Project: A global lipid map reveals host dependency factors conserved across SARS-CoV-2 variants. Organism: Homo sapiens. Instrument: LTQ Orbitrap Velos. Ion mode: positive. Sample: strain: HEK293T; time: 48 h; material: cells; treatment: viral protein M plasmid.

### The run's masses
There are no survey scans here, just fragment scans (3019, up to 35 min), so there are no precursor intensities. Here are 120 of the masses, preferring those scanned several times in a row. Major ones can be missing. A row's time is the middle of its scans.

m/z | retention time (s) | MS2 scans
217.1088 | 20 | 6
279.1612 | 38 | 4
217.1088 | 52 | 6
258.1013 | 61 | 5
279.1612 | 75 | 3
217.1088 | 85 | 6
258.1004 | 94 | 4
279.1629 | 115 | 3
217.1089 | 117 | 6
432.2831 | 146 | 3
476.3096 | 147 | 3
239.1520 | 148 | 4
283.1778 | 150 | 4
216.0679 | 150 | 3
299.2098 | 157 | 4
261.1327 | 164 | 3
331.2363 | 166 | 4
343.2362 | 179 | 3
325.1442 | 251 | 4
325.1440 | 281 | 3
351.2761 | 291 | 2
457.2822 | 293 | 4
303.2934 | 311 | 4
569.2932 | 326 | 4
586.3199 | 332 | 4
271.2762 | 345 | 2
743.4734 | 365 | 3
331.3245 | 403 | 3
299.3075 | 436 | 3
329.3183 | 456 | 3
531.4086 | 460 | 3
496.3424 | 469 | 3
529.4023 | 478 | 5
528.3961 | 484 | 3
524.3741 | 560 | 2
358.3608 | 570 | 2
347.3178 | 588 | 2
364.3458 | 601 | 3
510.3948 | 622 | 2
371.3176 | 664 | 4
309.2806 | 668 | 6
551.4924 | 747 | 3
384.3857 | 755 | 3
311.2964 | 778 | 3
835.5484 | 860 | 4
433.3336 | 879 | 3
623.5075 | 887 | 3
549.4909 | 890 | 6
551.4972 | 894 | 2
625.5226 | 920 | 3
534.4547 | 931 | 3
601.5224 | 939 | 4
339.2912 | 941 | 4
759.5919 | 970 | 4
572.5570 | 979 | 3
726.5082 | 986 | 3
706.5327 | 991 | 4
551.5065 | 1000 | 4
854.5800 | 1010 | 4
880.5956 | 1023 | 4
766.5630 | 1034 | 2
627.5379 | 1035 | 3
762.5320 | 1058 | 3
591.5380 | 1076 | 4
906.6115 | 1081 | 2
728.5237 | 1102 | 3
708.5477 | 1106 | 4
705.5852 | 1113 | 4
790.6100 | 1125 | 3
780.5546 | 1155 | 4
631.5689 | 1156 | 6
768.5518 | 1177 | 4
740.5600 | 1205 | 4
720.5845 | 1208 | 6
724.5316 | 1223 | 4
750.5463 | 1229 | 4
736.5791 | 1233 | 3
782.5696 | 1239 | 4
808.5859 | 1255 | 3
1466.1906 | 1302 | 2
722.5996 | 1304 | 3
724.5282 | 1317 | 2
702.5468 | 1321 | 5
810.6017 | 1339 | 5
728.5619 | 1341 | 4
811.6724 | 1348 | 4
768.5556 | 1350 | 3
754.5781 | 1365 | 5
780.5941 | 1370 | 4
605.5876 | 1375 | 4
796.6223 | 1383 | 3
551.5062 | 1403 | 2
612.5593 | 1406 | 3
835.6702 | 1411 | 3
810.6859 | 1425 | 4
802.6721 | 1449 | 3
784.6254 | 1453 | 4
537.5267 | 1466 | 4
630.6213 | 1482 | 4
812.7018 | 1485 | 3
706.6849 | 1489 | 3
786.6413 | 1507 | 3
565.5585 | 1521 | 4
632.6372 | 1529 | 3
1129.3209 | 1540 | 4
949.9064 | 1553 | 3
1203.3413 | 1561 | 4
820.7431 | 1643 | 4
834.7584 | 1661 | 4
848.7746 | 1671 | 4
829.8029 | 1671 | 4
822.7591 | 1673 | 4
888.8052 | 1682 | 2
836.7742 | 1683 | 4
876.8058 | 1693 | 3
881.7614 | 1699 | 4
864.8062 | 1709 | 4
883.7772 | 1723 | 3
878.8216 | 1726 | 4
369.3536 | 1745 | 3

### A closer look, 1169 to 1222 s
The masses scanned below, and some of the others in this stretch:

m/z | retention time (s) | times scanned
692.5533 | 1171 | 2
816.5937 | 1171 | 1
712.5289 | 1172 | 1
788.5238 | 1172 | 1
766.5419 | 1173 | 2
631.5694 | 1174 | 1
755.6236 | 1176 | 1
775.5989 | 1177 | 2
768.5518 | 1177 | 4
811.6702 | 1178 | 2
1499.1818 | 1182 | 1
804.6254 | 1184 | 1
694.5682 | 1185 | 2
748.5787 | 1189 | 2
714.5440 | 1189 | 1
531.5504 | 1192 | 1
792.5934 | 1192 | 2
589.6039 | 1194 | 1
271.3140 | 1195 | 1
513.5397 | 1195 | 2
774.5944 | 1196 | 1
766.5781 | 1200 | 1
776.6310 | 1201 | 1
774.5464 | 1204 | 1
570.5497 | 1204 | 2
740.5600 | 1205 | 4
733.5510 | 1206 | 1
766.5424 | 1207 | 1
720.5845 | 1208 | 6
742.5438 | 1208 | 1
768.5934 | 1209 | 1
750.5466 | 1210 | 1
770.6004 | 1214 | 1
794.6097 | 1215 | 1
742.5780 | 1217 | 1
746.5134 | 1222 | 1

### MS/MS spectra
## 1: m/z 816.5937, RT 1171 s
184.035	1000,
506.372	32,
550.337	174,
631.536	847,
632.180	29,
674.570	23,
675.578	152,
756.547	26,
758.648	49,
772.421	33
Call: Ion formula probably C48H83NO7P+. A better scan would help confirm this.

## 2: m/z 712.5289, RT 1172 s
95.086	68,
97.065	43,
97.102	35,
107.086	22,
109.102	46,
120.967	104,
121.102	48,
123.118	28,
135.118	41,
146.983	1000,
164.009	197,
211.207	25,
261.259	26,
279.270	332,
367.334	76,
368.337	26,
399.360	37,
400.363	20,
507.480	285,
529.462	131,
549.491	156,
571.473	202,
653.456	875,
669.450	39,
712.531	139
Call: Likely the lipid PC O-30:1 (C38H76NO7P, [M+Na]+).
Annotated peaks:
- 712.531 C38H76NNaO7P+ (precursor)
- 653.456 C35H67NaO7P+ (loss of C3H9N)
- 549.491 C35H65O4+
- 529.462 C33H62NaO3+
- 507.480 C33H63O3+
- 279.270 C19H35O+
- 164.009 C2H8NNaO4P+
- 146.983 C2H5NaO4P+
- 135.118 C10H15+
- 121.102 C9H13+
- 109.102 C8H13+
- 97.065 C6H9O+
- 95.086 C7H11+

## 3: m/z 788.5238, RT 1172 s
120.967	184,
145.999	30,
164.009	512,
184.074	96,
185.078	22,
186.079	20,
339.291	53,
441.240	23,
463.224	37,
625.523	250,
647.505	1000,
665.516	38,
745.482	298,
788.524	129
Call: Ion formula probably C43H76NNaO8P+. Likely class: Glycerophospholipids.
Annotated peaks:
- 788.524 C43H76NNaO8P+ (precursor)
- 745.482 C41H71NaO8P+ (loss of C2H5N)
- 625.523 C41H69O4+
- 339.291 C21H39O3+
- 164.009 C2H8NNaO4P+

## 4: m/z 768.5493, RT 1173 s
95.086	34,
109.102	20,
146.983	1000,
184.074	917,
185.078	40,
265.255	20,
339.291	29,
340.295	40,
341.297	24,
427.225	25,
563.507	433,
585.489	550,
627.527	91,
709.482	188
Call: Ion formula probably C43H77NO8P+. The selected precursor is its M+2 isotope peak.

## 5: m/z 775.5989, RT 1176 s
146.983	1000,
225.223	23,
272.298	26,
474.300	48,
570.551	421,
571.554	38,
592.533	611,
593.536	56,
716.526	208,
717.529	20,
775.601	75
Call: Ion formula probably C42H84N2O8P+. Likely class: Glycerophospholipids. A better scan would help confirm this.
Annotated peaks:
- 775.601 C42H84N2O8P+ (precursor)
- 716.526 C39H75NO8P+ (loss of C3H9N)
- 592.533 C37H70NO4+
- 474.300 C24H45NO6P+

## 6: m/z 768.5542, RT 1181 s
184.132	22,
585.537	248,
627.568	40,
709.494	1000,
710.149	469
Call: Ion formula probably C41H80NNaO8P+. A better scan would help confirm this. Some main peaks are unassigned, so the spectrum may be mixed.

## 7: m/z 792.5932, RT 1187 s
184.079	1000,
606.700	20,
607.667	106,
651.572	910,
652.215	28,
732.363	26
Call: Ion formula probably C46H83NO7P+. Some main peaks are unassigned, so the spectrum may be mixed.

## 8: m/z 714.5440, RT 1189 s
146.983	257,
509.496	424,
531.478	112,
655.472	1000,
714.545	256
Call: Likely the lipid PC O-30:0 (C38H78NO7P, [M+Na]+).
Annotated peaks:
- 714.545 C38H78NNaO7P+ (precursor)
- 655.472 C35H69NaO7P+ (loss of C3H9N)
- 509.496 C33H65O3+
- 146.983 C2H5NaO4P+

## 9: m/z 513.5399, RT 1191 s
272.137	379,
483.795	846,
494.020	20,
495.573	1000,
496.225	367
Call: Reads as inorganic or metal-containing ion. A better scan would help confirm this.

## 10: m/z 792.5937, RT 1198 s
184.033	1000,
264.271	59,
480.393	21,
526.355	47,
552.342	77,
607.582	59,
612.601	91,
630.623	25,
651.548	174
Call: Ion formula probably C46H83NO7P+. Likely class: Glycerophospholipids.
Annotated peaks:
- 264.271 C18H34N+

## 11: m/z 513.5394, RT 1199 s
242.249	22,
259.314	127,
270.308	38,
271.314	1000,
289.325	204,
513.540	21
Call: Reads as inorganic or metal-containing ion. A better scan would help confirm this.

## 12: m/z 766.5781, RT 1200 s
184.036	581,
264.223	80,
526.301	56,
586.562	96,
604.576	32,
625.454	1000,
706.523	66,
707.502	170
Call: Ion formula C44H81NO7P+; adduct and structure open. A better scan would help confirm this.

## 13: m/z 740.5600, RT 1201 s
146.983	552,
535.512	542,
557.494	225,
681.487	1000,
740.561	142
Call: A weak lead: PC O-32:1, C40H80NO7P, [M+Na]+.
Annotated peaks:
- 740.561 C40H80NNaO7P+ (precursor)
- 681.487 C37H71NaO7P+ (loss of C3H9N)
- 535.512 C35H67O3+
- 146.983 C2H5NaO4P+

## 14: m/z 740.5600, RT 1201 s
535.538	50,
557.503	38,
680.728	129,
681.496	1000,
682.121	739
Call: Ion formula probably C40H80NNaO7P+. Some main peaks are unassigned, so the spectrum may be mixed.

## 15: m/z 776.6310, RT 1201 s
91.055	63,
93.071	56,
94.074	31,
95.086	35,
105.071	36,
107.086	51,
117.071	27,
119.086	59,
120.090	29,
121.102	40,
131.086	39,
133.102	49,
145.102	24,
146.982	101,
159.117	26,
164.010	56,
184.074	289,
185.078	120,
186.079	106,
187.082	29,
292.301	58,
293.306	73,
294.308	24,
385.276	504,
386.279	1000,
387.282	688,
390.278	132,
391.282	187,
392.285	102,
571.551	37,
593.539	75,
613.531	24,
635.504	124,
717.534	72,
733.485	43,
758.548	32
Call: Fragments with one fitting formula: 119.086 C9H11+, 107.086 C8H11+, 93.071 C7H9+, 91.055 C7H7+. No formula scored well. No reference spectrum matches.

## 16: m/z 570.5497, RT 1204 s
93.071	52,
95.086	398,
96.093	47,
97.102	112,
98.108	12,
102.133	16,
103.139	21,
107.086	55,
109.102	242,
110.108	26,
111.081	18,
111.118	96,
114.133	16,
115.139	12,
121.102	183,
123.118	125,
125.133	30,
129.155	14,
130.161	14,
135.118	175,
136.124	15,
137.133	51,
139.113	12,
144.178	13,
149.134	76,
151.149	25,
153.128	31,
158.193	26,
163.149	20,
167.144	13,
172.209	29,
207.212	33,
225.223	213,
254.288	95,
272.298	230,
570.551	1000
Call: Fragments with one fitting formula: 163.149 C12H19+, 153.128 C10H17O+, 151.149 C11H19+, 149.134 C11H17+, 137.133 C10H17+, 135.118 C10H15+, 125.133 C9H17+, 123.118 C9H15+, 121.102 C9H13+, 111.118 C8H15+, 109.102 C8H13+, 107.086 C8H11+, 97.102 C7H13+, 95.086 C7H11+, 93.071 C7H9+. No formula scored well. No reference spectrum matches.

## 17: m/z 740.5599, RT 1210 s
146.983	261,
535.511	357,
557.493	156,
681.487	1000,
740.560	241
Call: A weak lead: PC O-32:1, C40H80NO7P, [M+Na]+.
Annotated peaks:
- 740.560 C40H80NNaO7P+ (precursor)
- 681.487 C37H71NaO7P+ (loss of C3H9N)
- 557.493 C35H66NaO3+
- 535.511 C35H67O3+
- 146.983 C2H5NaO4P+

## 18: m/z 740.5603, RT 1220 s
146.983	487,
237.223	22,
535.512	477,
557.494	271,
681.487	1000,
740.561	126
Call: A weak lead: PC O-32:1, C40H80NO7P, [M+Na]+.
Annotated peaks:
- 740.561 C40H80NNaO7P+ (precursor)
- 681.487 C37H71NaO7P+ (loss of C3H9N)
- 557.494 C35H66NaO3+
- 535.512 C35H67O3+
- 146.983 C2H5NaO4P+

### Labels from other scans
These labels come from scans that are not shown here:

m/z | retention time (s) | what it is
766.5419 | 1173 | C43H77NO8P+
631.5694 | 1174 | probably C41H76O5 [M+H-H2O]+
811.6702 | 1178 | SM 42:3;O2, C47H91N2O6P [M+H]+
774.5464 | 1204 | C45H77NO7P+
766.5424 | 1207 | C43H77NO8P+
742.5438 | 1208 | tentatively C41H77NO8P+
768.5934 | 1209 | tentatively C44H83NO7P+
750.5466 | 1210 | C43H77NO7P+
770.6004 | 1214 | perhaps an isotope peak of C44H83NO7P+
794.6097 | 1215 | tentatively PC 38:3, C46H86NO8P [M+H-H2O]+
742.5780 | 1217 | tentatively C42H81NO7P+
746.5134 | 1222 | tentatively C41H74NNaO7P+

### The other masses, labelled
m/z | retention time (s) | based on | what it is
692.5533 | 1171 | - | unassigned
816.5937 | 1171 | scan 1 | tentatively C48H83NO7P+
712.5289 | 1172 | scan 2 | likely PC O-30:1, C38H76NO7P [M+Na]+
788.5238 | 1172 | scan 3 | tentatively C43H76NNaO8P+
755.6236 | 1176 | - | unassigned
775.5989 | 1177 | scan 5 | tentatively C42H84N2O8P+
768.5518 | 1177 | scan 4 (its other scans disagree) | perhaps an isotope peak of C43H77NO8P+
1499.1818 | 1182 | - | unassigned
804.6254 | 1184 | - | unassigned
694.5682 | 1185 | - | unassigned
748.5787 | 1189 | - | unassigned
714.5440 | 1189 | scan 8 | likely PC O-30:0, C38H78NO7P [M+Na]+
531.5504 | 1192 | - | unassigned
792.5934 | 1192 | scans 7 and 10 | tentatively C46H83NO7P+ (the spectrum may be mixed)
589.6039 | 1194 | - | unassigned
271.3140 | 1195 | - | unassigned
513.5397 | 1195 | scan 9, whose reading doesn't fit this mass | unassigned
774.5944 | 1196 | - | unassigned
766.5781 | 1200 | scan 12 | probably C44H81NO7P+
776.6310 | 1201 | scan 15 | unassigned
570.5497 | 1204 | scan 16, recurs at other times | unassigned (perhaps background, or a peak's tail)
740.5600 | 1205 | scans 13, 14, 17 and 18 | tentatively PC O-32:1, C40H80NO7P [M+Na]+
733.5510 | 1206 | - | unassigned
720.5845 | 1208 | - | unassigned